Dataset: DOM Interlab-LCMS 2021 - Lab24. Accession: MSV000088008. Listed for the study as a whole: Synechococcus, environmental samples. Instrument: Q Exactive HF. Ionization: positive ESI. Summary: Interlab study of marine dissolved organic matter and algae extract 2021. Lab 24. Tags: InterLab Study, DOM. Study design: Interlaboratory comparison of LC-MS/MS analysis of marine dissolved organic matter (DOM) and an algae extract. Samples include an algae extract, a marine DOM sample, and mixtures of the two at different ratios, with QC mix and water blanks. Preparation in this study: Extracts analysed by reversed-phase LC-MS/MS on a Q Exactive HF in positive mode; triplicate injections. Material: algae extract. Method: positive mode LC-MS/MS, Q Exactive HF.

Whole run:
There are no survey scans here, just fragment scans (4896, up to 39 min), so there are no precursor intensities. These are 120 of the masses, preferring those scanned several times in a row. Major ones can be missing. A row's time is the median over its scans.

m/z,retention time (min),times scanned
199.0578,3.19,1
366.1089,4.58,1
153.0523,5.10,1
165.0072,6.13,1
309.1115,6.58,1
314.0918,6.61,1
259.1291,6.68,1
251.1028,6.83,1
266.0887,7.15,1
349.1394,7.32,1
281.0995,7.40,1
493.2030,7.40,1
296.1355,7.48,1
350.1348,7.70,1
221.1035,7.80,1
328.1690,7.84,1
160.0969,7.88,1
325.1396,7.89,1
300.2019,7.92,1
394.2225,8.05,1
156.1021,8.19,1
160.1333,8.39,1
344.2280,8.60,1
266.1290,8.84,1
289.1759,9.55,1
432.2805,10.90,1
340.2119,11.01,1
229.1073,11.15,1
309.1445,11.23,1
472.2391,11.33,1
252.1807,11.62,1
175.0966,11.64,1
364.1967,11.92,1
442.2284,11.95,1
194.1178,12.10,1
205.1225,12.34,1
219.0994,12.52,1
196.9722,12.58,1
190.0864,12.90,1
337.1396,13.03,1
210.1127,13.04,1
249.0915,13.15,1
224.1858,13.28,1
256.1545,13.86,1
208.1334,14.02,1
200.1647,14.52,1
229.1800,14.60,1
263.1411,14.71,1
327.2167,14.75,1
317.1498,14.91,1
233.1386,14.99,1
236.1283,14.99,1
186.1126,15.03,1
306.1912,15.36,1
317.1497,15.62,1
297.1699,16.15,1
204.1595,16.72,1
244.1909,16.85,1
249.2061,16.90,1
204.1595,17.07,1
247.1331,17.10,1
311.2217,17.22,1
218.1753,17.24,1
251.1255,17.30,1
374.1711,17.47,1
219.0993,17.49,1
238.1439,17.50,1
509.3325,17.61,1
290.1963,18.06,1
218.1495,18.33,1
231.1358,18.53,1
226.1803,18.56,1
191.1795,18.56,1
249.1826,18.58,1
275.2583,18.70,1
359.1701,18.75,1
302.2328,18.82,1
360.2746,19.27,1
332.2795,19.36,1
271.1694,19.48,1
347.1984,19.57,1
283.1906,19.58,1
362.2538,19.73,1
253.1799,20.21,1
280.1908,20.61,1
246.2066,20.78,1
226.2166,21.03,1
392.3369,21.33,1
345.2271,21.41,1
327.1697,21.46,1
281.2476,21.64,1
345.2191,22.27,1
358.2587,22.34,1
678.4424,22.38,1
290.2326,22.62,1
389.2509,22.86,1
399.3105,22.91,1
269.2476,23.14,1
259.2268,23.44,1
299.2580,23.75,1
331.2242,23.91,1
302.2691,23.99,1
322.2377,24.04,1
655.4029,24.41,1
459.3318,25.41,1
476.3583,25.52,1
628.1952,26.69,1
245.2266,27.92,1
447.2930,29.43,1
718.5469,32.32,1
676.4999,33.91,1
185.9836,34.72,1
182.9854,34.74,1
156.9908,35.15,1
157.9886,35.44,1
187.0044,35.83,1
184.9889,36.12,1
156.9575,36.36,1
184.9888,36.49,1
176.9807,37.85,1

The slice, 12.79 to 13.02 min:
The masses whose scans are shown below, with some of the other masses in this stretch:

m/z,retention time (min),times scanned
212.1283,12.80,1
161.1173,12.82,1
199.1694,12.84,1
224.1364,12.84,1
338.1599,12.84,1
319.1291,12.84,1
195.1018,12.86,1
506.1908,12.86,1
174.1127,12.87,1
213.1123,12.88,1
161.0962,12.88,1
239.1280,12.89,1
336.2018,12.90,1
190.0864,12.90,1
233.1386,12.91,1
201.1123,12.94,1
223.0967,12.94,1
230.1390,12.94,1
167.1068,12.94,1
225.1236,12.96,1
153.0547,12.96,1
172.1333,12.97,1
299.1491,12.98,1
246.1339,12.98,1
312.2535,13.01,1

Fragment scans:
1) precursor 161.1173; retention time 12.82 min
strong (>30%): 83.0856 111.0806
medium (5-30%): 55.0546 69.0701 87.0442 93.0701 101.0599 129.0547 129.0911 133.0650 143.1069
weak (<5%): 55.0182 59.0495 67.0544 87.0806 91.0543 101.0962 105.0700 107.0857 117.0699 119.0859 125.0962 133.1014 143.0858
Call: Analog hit: Suberic acid | O=C(O)CCCCCCC(=O)O | [M+H-H2O]+ | delta +4.0313 | +H4. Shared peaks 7, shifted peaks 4. Ion formula C8H17O3+. The formula is firmer than the structure.
Peak formulas, by exact mass:
  55.0182 C3H3O+
  55.0546 C4H7+
  59.0495 C3H7O+
  67.0544 C5H7+
  69.0701 C5H9+ (loss of C3H8O3)
  83.0856 C6H11+ (loss of C2H6O3)
  87.0806 C5H11O+ (loss of C3H6O2)
  93.0701 C7H9+
  101.0962 C6H13O+ (loss of C2H4O2)
  111.0806 C7H11O+
  125.0962 C8H13O+ (loss of 2 H2O)
  143.1069 C8H15O2+ (loss of H2O)

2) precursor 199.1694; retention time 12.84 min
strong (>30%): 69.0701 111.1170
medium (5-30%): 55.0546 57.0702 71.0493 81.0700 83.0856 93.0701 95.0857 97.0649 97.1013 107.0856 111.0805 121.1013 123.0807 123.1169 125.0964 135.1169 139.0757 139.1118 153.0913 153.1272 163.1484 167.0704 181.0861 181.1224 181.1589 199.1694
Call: Likely formula C12H22O2 ([M+H]+, ion C12H23O2+). Confidence 0.87.
Peak formulas, by exact mass:
  55.0546 C4H7+
  57.0702 C4H9+
  69.0701 C5H9+
  71.0493 C4H7O+
  81.0700 C6H9+
  83.0856 C6H11+
  93.0701 C7H9+
  95.0857 C7H11+
  97.0649 C6H9O+
  97.1013 C7H13+
  107.0856 C8H11+
  111.0805 C7H11O+ (loss of C5H12O)
  111.1170 C8H15+ (loss of C4H8O2)
  123.1169 C9H15+ (loss of C3H8O2)
  125.0964 C8H13O+ (loss of C4H10O)
  135.1169 C10H15+
  139.1118 C9H15O+ (loss of C3H8O)
  153.1272 C10H17O+ (loss of C2H6O)
  163.1484 C12H19+ (loss of 2 H2O)
  181.1589 C12H21O+ (loss of H2O)
  199.1694 C12H23O2+ precursor
Candidates for C12H22O2 [M+H]+, with the chance of each:
  5-Dodecanolide, CCCCCCCC1CCCC(=O)O1 (16%)
  [(Z)-oct-4-enyl] 2-methylpropanoate, CCCC=CCCCOC(=O)C(C)C (5%)
  [(E)-oct-3-enyl] butanoate, CCCCC=CCCOC(=O)CCC (4%)
  something else (75%)

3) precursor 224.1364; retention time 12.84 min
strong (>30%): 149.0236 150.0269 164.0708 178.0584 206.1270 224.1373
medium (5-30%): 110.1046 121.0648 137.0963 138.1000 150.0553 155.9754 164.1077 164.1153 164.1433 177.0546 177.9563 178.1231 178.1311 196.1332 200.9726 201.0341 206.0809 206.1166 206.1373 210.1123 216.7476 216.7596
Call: The ion is C13H19O3+. What was isolated is the M+1 isotope of that ion.

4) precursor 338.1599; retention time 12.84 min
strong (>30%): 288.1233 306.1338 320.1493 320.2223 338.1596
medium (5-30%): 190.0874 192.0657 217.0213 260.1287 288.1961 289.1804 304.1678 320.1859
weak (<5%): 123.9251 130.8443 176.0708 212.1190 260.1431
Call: Likely formula C17H23NO6 ([M+H]+, ion C17H24NO6+). Confidence 0.84.
Peak formulas, by exact mass:
  176.0708 C10H10NO2+
  190.0874 C11H12NO2+
  192.0657 C10H10NO3+
  260.1287 C15H18NO3+ (loss of C2H6O3)
  288.1233 C16H18NO4+
  306.1338 C16H20NO5+ (loss of CH4O)
  320.1493 C17H22NO5+ (loss of H2O)
  338.1596 C17H24NO6+ precursor

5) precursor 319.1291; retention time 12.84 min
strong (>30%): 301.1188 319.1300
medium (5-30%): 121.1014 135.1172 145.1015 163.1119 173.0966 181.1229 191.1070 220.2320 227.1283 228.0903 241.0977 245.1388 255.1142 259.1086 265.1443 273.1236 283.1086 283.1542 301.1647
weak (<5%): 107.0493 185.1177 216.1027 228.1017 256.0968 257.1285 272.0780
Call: Likely formula C16H18N2O5 ([M+H]+, ion C16H19N2O5+). Confidence 0.80.
Peak formulas, by exact mass:
  107.0493 C7H7O+
  135.1172 C10H15+
  145.1015 C11H13+
  163.1119 C11H15O+
  173.0966 C12H13O+
  191.1070 C12H15O2+
  216.1027 C13H14NO2+
  241.0977 C14H13N2O2+ (loss of C2H6O3)
  256.0968 C15H14NO3+ (loss of CH5NO2)
  259.1086 C14H15N2O3+ (loss of C2H4O2)
  273.1236 C15H17N2O3+ (loss of CH2O2)
  283.1086 C16H15N2O3+ (loss of 2 H2O)
  301.1188 C16H17N2O4+ (loss of H2O)
  319.1300 C16H19N2O5+ precursor

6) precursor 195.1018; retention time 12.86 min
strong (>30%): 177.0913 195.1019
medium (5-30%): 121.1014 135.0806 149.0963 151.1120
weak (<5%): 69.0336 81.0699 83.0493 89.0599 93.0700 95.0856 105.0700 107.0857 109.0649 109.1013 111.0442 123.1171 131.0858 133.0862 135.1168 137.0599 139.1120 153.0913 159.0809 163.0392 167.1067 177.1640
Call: The ion is C11H15O3+. Confidence 1.00.
Peak formulas, by exact mass:
  107.0857 C8H11+ (loss of C3H4O3)
  109.0649 C7H9O+ (loss of C4H6O2)
  111.0442 C6H7O2+ (loss of C5H8O)
  135.0806 C9H11O+ (loss of C2H4O2)
  149.0963 C10H13O+ (loss of CH2O2)
  151.1120 C10H15O+ (loss of CO2)
  153.0913 C9H13O2+ (loss of C2H2O)
  177.0913 C11H13O2+ (loss of H2O)
  195.1019 C11H15O3+ precursor

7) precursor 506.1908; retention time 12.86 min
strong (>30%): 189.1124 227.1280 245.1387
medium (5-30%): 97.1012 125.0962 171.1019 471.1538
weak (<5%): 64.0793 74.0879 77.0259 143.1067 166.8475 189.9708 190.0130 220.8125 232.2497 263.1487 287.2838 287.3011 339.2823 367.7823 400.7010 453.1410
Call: A weak lead: SQMG 9:1;O2, C18H32O13S, [M+NH4]+. Confidence 0.56.
Peak formulas, by exact mass:
  97.1012 C7H13+
  125.0962 C8H13O+
  171.1019 C9H15O3+
  189.1124 C9H17O4+
  227.1280 C12H19O4+
  245.1387 C12H21O5+
  471.1538 C18H31O12S+ (loss of H2O + NH3)

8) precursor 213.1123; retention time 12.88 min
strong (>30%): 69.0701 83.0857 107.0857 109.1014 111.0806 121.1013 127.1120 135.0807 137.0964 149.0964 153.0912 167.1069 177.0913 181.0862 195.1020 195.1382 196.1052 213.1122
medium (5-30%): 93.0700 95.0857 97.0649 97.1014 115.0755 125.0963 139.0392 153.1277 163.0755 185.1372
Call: Likely formula C11H16O4 ([M+H]+, ion C11H17O4+). Confidence 0.85.
Peak formulas, by exact mass:
  69.0701 C5H9+
  83.0857 C6H11+
  93.0700 C7H9+
  95.0857 C7H11+
  97.0649 C6H9O+
  97.1014 C7H13+
  107.0857 C8H11+
  109.1014 C8H13+
  111.0806 C7H11O+
  115.0755 C6H11O2+ (loss of C5H6O2)
  125.0963 C8H13O+ (loss of C3H4O3)
  127.1120 C8H15O+ (loss of C3H2O3)
  135.0807 C9H11O+ (loss of C2H6O3)
  137.0964 C9H13O+ (loss of C2H4O3)
  139.0392 C7H7O3+ (loss of C4H10O)
  149.0964 C10H13O+ (loss of CH2O2 + H2O)
  153.0912 C9H13O2+ (loss of C2H4O2)
  163.0755 C10H11O2+
  167.1069 C10H15O2+ (loss of CH2O2)
  177.0913 C11H13O2+ (loss of 2 H2O)
  181.0862 C10H13O3+ (loss of CH4O)
  195.1020 C11H15O3+ (loss of H2O)
  213.1122 C11H17O4+ precursor

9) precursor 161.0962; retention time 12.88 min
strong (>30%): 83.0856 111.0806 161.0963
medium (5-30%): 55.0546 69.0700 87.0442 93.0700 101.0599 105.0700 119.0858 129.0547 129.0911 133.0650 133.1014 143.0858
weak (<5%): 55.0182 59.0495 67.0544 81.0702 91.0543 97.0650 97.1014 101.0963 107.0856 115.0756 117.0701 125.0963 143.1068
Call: The ion is C11H13O+. May be an in-source fragment.

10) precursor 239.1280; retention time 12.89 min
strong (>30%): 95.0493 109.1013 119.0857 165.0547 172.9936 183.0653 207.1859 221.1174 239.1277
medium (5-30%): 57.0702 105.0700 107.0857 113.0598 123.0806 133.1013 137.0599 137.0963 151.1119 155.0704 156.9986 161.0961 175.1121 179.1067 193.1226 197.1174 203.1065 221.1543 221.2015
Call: Likely formula C13H18O4 ([M+H]+, ion C13H19O4+). Confidence 0.89.
Peak formulas, by exact mass:
  57.0702 C4H9+
  95.0493 C6H7O+
  105.0700 C8H9+
  107.0857 C8H11+
  109.1013 C8H13+
  113.0598 C6H9O2+
  119.0857 C9H11+
  123.0806 C8H11O+
  133.1013 C10H13+
  137.0599 C8H9O2+
  137.0963 C9H13O+
  151.1119 C10H15O+ (loss of C3H4O3)
  155.0704 C8H11O3+ (loss of C5H8O)
  161.0961 C11H13O+ (loss of C2H6O3)
  165.0547 C9H9O3+ (loss of C4H10O)
  175.1121 C12H15O+ (loss of CH2O2 + H2O)
  179.1067 C11H15O2+ (loss of C2H4O2)
  183.0653 C9H11O4+ (loss of C4H8)
  193.1226 C12H17O2+ (loss of CH2O2)
  197.1174 C11H17O3+ (loss of C2H2O)
  203.1065 C13H15O2+ (loss of 2 H2O)
  221.1174 C13H17O3+ (loss of H2O)
  239.1277 C13H19O4+ precursor

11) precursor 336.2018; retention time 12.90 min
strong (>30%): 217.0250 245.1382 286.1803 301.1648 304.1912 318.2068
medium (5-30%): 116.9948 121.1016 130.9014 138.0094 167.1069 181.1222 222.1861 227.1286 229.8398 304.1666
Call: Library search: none. Formula: undetermined. Losses from the precursor: H2O + NH3 to 301.1648, C3H9NO2 to 245.1382.

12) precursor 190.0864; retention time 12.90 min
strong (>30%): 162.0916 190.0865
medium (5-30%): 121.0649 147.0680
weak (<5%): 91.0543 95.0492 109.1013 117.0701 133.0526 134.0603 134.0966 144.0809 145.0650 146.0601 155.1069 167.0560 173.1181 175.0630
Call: The ion is C11H12NO2+. Confidence 1.00.
Peak formulas, by exact mass:
  121.0649 C8H9O+ (loss of C3H3NO)
  134.0966 C9H12N+ (loss of C2O2)
  145.0650 C10H9O+ (loss of CH3NO)
  147.0680 C9H9NO+•
  162.0916 C10H12NO+ (loss of CO)
  190.0865 C11H12NO2+ precursor

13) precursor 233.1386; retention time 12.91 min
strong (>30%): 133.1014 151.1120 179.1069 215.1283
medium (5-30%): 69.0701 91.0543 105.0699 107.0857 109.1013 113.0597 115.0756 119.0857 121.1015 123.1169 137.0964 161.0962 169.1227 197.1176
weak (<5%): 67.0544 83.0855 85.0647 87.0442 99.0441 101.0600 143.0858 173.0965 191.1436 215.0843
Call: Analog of Hydroxysebacic acid (O=C(O)CCCCCCC(O)CC(=O)O); mass difference +14.0157, +CH2. 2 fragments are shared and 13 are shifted. That gives C11H20O5 ([M+H]+). Reads as one more CH2 (methylated form or homolog). The link is tentative.
Peak formulas, by exact mass:
  67.0544 C5H7+
  85.0647 C5H9O+
  91.0543 C7H7+
  99.0441 C5H7O2+
  105.0699 C8H9+
  107.0857 C8H11+
  109.1013 C8H13+
  113.0597 C6H9O2+
  119.0857 C9H11+
  123.1169 C9H15+
  133.1014 C10H13+
  137.0964 C9H13O+
  151.1120 C10H15O+
  161.0962 C11H13O+
  169.1227 C10H17O2+ (loss of CH2O2 + H2O)
  179.1069 C11H15O2+ (loss of 3 H2O)
  197.1176 C11H17O3+ (loss of 2 H2O)
  215.1283 C11H19O4+ (loss of H2O)

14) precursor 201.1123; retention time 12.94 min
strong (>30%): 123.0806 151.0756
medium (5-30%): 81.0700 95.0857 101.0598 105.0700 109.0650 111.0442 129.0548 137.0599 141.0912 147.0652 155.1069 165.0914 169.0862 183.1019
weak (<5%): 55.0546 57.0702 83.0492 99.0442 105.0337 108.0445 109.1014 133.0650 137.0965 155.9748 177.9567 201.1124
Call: The ion is C10H17O4+. Confidence 1.00.
Peak formulas, by exact mass:
  81.0700 C6H9+
  95.0857 C7H11+
  99.0442 C5H7O2+
  101.0598 C5H9O2+
  105.0337 C7H5O+
  105.0700 C8H9+
  109.0650 C7H9O+ (loss of C3H8O3)
  109.1014 C8H13+ (loss of C2H4O4)
  111.0442 C6H7O2+ (loss of C4H10O2)
  123.0806 C8H11O+ (loss of C2H6O3)
  129.0548 C6H9O3+ (loss of C4H8O)
  133.0650 C9H9O+
  137.0599 C8H9O2+
  137.0965 C9H13O+ (loss of CH2O2 + H2O)
  141.0912 C8H13O2+ (loss of C2H4O2)
  147.0652 C6H11O4+ (loss of C4H6)
  151.0756 C9H11O2+
  155.1069 C9H15O2+ (loss of CH2O2)
  165.0914 C10H13O2+ (loss of 2 H2O)
  169.0862 C9H13O3+ (loss of CH4O)
  183.1019 C10H15O3+ (loss of H2O)
  201.1124 C10H17O4+ precursor

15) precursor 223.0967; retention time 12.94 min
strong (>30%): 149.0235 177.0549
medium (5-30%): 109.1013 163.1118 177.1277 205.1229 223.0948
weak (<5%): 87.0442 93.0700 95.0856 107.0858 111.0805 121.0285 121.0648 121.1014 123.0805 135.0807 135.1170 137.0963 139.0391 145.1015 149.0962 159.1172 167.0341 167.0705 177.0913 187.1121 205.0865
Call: The ion is C12H15O4+. Confidence 1.00.
Peak formulas, by exact mass:
  109.1013 C8H13+
  149.0235 C8H5O3+ (loss of C4H10O)
  177.0549 C10H9O3+ (loss of C2H6O)
  223.0948 C12H15O4+ precursor

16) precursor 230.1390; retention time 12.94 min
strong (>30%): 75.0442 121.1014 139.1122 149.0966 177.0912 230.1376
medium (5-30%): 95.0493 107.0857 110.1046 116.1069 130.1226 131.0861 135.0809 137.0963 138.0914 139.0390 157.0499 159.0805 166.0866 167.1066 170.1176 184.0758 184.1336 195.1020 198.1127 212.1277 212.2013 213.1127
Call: The ion is C11H20NO4+. Confidence 0.99.
Peak formulas, by exact mass:
  75.0442 C3H7O2+
  95.0493 C6H7O+
  107.0857 C8H11+
  131.0861 C10H11+
  135.0809 C9H11O+
  137.0963 C9H13O+ (loss of C2H7NO3)
  139.1122 C9H15O+ (loss of C2H5NO3)
  149.0966 C10H13O+
  157.0499 C7H9O4+ (loss of C4H11N)
  159.0805 C11H11O+
  166.0866 C9H12NO2+
  167.1066 C10H15O2+ (loss of CH5NO2)
  170.1176 C9H16NO2+ (loss of C2H4O2)
  177.0912 C11H13O2+ (loss of 2 H2O + NH3)
  184.1336 C10H18NO2+ (loss of CH2O2)
  195.1020 C11H15O3+ (loss of H2O + NH3)
  198.1127 C10H16NO3+ (loss of CH4O)
  212.1277 C11H18NO3+ (loss of H2O)
  213.1127 C11H17O4+ (loss of NH3)
  230.1376 C11H20NO4+ precursor

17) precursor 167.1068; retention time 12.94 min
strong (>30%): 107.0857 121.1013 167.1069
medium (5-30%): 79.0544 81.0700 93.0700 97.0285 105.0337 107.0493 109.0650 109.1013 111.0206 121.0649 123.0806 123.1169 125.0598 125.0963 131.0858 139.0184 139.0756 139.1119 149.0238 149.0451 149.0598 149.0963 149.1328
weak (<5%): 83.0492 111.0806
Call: The ion is C10H15O2+. Confidence 1.00.
Peak formulas, by exact mass:
  79.0544 C6H7+ (loss of C4H8O2)
  81.0700 C6H9+ (loss of C4H6O2)
  83.0492 C5H7O+ (loss of C5H8O)
  93.0700 C7H9+ (loss of C3H6O2)
  97.0285 C5H5O2+ (loss of C5H10)
  105.0337 C7H5O+
  107.0493 C7H7O+ (loss of C3H8O)
  107.0857 C8H11+ (loss of C2H4O2)
  109.0650 C7H9O+ (loss of C3H6O)
  109.1013 C8H13+ (loss of C2H2O2)
  111.0806 C7H11O+ (loss of C3H4O)
  121.0649 C8H9O+ (loss of C2H6O)
  123.0806 C8H11O+ (loss of C2H4O)
  123.1169 C9H15+ (loss of CO2)
  125.0598 C7H9O2+ (loss of C3H6)
  125.0963 C8H13O+ (loss of C2H2O)
  131.0858 C10H11+ (loss of 2 H2O)
  139.0756 C8H11O2+ (loss of C2H4)
  139.1119 C9H15O+ (loss of CO)
  149.0963 C10H13O+ (loss of H2O)
  167.1069 C10H15O2+ precursor

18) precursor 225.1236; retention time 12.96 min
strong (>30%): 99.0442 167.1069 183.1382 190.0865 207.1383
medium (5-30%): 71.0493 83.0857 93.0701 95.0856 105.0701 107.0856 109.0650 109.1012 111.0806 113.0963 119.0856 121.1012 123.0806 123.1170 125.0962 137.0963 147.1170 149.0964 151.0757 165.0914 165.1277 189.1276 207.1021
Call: Tentative composition C11H17N2O3+. This ion alone may not settle the call. Confidence 0.82.
Peak formulas, by exact mass:
  71.0493 C4H7O+
  83.0857 C6H11+
  93.0701 C7H9+
  95.0856 C7H11+
  99.0442 C5H7O2+
  105.0701 C8H9+
  107.0856 C8H11+
  109.0650 C7H9O+
  109.1012 C8H13+
  111.0806 C7H11O+
  113.0963 C7H13O+
  119.0856 C9H11+
  123.0806 C8H11O+
  123.1170 C9H15+
  125.0962 C8H13O+
  137.0963 C9H13O+ (loss of C2H4N2O2)
  149.0964 C10H13O+ (loss of CH4N2O2)
  151.0757 C9H11O2+ (loss of C2H6N2O)
  165.0914 C10H13O2+ (loss of CH4N2O)
  167.1069 C10H15O2+ (loss of CH2N2O)
  190.0865 C11H12NO2+ (loss of H2O + NH3)

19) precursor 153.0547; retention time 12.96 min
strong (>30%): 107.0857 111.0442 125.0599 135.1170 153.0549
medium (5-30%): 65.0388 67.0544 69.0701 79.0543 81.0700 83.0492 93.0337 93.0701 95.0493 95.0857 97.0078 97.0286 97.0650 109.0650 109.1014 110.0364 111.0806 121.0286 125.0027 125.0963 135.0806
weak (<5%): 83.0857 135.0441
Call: The ion is C8H9O3+. May be an in-source fragment. Confidence 1.00.
Peak formulas, by exact mass:
  65.0388 C5H5+ (loss of C3H4O3)
  67.0544 C5H7+ (loss of C3H2O3)
  69.0701 C5H9+ (loss of C3O3)
  79.0543 C6H7+ (loss of C2H2O3)
  81.0700 C6H9+ (loss of C2O3)
  83.0492 C5H7O+ (loss of C3H2O2)
  93.0337 C6H5O+ (loss of C2H4O2)
  95.0493 C6H7O+ (loss of C2H2O2)
  97.0286 C5H5O2+ (loss of C3H4O)
  97.0650 C6H9O+ (loss of C2O2)
  109.0650 C7H9O+ (loss of CO2)
  111.0442 C6H7O2+ (loss of C2H2O)
  121.0286 C7H5O2+ (loss of CH4O)
  125.0599 C7H9O2+ (loss of CO)
  135.0441 C8H7O2+ (loss of H2O)
  153.0549 C8H9O3+ precursor

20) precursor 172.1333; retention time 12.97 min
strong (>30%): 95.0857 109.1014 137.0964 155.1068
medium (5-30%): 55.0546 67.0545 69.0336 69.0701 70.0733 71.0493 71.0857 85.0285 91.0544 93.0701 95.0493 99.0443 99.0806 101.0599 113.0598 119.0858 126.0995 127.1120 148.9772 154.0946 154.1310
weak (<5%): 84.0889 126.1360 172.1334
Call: The ion is C9H18NO2+. Confidence 1.00.
Peak formulas, by exact mass:
  55.0546 C4H7+
  67.0545 C5H7+
  69.0336 C4H5O+
  69.0701 C5H9+
  71.0493 C4H7O+
  71.0857 C5H11+
  85.0285 C4H5O2+ (loss of C5H13N)
  91.0544 C7H7+
  93.0701 C7H9+
  95.0493 C6H7O+
  95.0857 C7H11+ (loss of C2H7NO2)
  99.0443 C5H7O2+ (loss of C4H11N)
  99.0806 C6H11O+ (loss of C3H7NO)
  101.0599 C5H9O2+ (loss of C4H9N)
  109.1014 C8H13+ (loss of CH5NO2)
  113.0598 C6H9O2+ (loss of C3H9N)
  119.0858 C9H11+ (loss of 2 H2O + NH3)
  127.1120 C8H15O+ (loss of CH3NO)
  137.0964 C9H13O+ (loss of H2O + NH3)
  155.1068 C9H15O2+ (loss of NH3)
  172.1334 C9H18NO2+ precursor

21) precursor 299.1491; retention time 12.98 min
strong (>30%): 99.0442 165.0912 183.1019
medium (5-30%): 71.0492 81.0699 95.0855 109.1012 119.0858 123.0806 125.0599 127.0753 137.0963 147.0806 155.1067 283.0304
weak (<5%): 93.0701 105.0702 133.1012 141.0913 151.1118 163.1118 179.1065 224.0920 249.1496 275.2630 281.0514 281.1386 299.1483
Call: Likely formula C15H22O6 ([M+H]+, ion C15H23O6+). Confidence 0.90.
Peak formulas, by exact mass:
  71.0492 C4H7O+
  81.0699 C6H9+
  95.0855 C7H11+
  99.0442 C5H7O2+
  109.1012 C8H13+
  119.0858 C9H11+
  123.0806 C8H11O+
  125.0599 C7H9O2+
  127.0753 C7H11O2+
  137.0963 C9H13O+
  147.0806 C10H11O+
  155.1067 C9H15O2+
  165.0912 C10H13O2+
  183.1019 C10H15O3+
  299.1483 C15H23O6+ precursor

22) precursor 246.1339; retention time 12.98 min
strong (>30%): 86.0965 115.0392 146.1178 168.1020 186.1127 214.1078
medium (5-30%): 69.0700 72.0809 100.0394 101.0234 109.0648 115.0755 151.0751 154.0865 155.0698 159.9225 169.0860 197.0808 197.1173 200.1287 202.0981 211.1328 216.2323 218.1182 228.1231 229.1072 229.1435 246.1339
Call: The ion is C11H20NO5+. Confidence 1.00. Class: Carboxylic acids and derivatives.
Peak formulas, by exact mass:
  69.0700 C5H9+
  72.0809 C4H10N+
  86.0965 C5H12N+
  100.0394 C4H6NO2+
  101.0234 C4H5O3+
  109.0648 C7H9O+
  115.0392 C5H7O3+
  115.0755 C6H11O2+
  146.1178 C7H16NO2+
  151.0751 C9H11O2+
  154.0865 C8H12NO2+ (loss of C3H8O3)
  155.0698 C8H11O3+ (loss of C3H9NO2)
  168.1020 C9H14NO2+ (loss of C2H6O3)
  169.0860 C9H13O3+ (loss of C2H7NO2)
  186.1127 C9H16NO3+ (loss of C2H4O2)
  197.0808 C10H13O4+
  200.1287 C10H18NO3+ (loss of CH2O2)
  214.1078 C10H16NO4+ (loss of CH4O)
  228.1231 C11H18NO4+ (loss of H2O)
  229.1072 C11H17O5+ (loss of NH3)
  246.1339 C11H20NO5+ precursor

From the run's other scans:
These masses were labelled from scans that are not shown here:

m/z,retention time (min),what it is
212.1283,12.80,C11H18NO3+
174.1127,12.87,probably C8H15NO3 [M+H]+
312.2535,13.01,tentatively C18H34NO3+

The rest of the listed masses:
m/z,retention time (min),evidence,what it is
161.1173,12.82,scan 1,C8H17O3+
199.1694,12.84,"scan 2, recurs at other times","probably C12H22O2 [M+H]+ (perhaps background, or a peak's tail)"
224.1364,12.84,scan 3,perhaps an isotope peak of C13H19O3+
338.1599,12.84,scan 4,probably C17H23NO6 [M+H]+
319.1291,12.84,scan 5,probably C16H18N2O5 [M+H]+
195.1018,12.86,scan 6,C11H15O3+
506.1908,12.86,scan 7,"tentatively SQMG 9:1;O2, C18H32O13S [M+NH4]+"
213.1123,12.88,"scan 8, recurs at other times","probably C11H16O4 [M+H]+ (perhaps background, or a peak's tail)"
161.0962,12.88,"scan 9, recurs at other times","probably C11H13O+ (perhaps background, or a peak's tail)"
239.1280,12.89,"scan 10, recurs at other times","probably C13H18O4 [M+H]+ (perhaps background, or a peak's tail)"
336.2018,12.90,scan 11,unlabelled
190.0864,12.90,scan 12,C11H12NO2+
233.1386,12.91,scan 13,probably C11H20O5 [M+H]+
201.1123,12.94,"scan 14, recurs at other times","C10H17O4+ (perhaps background, or a peak's tail)"
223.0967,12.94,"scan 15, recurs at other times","C12H15O4+ (perhaps background, or a peak's tail)"
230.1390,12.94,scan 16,C11H20NO4+
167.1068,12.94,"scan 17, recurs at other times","C10H15O2+ (perhaps background, or a peak's tail)"
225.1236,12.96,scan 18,tentatively C11H17N2O3+
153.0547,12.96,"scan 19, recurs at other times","C8H9O3+ (perhaps background, or a peak's tail)"
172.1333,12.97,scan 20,C9H18NO2+
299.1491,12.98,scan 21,probably C15H22O6 [M+H]+
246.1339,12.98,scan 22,C11H20NO5+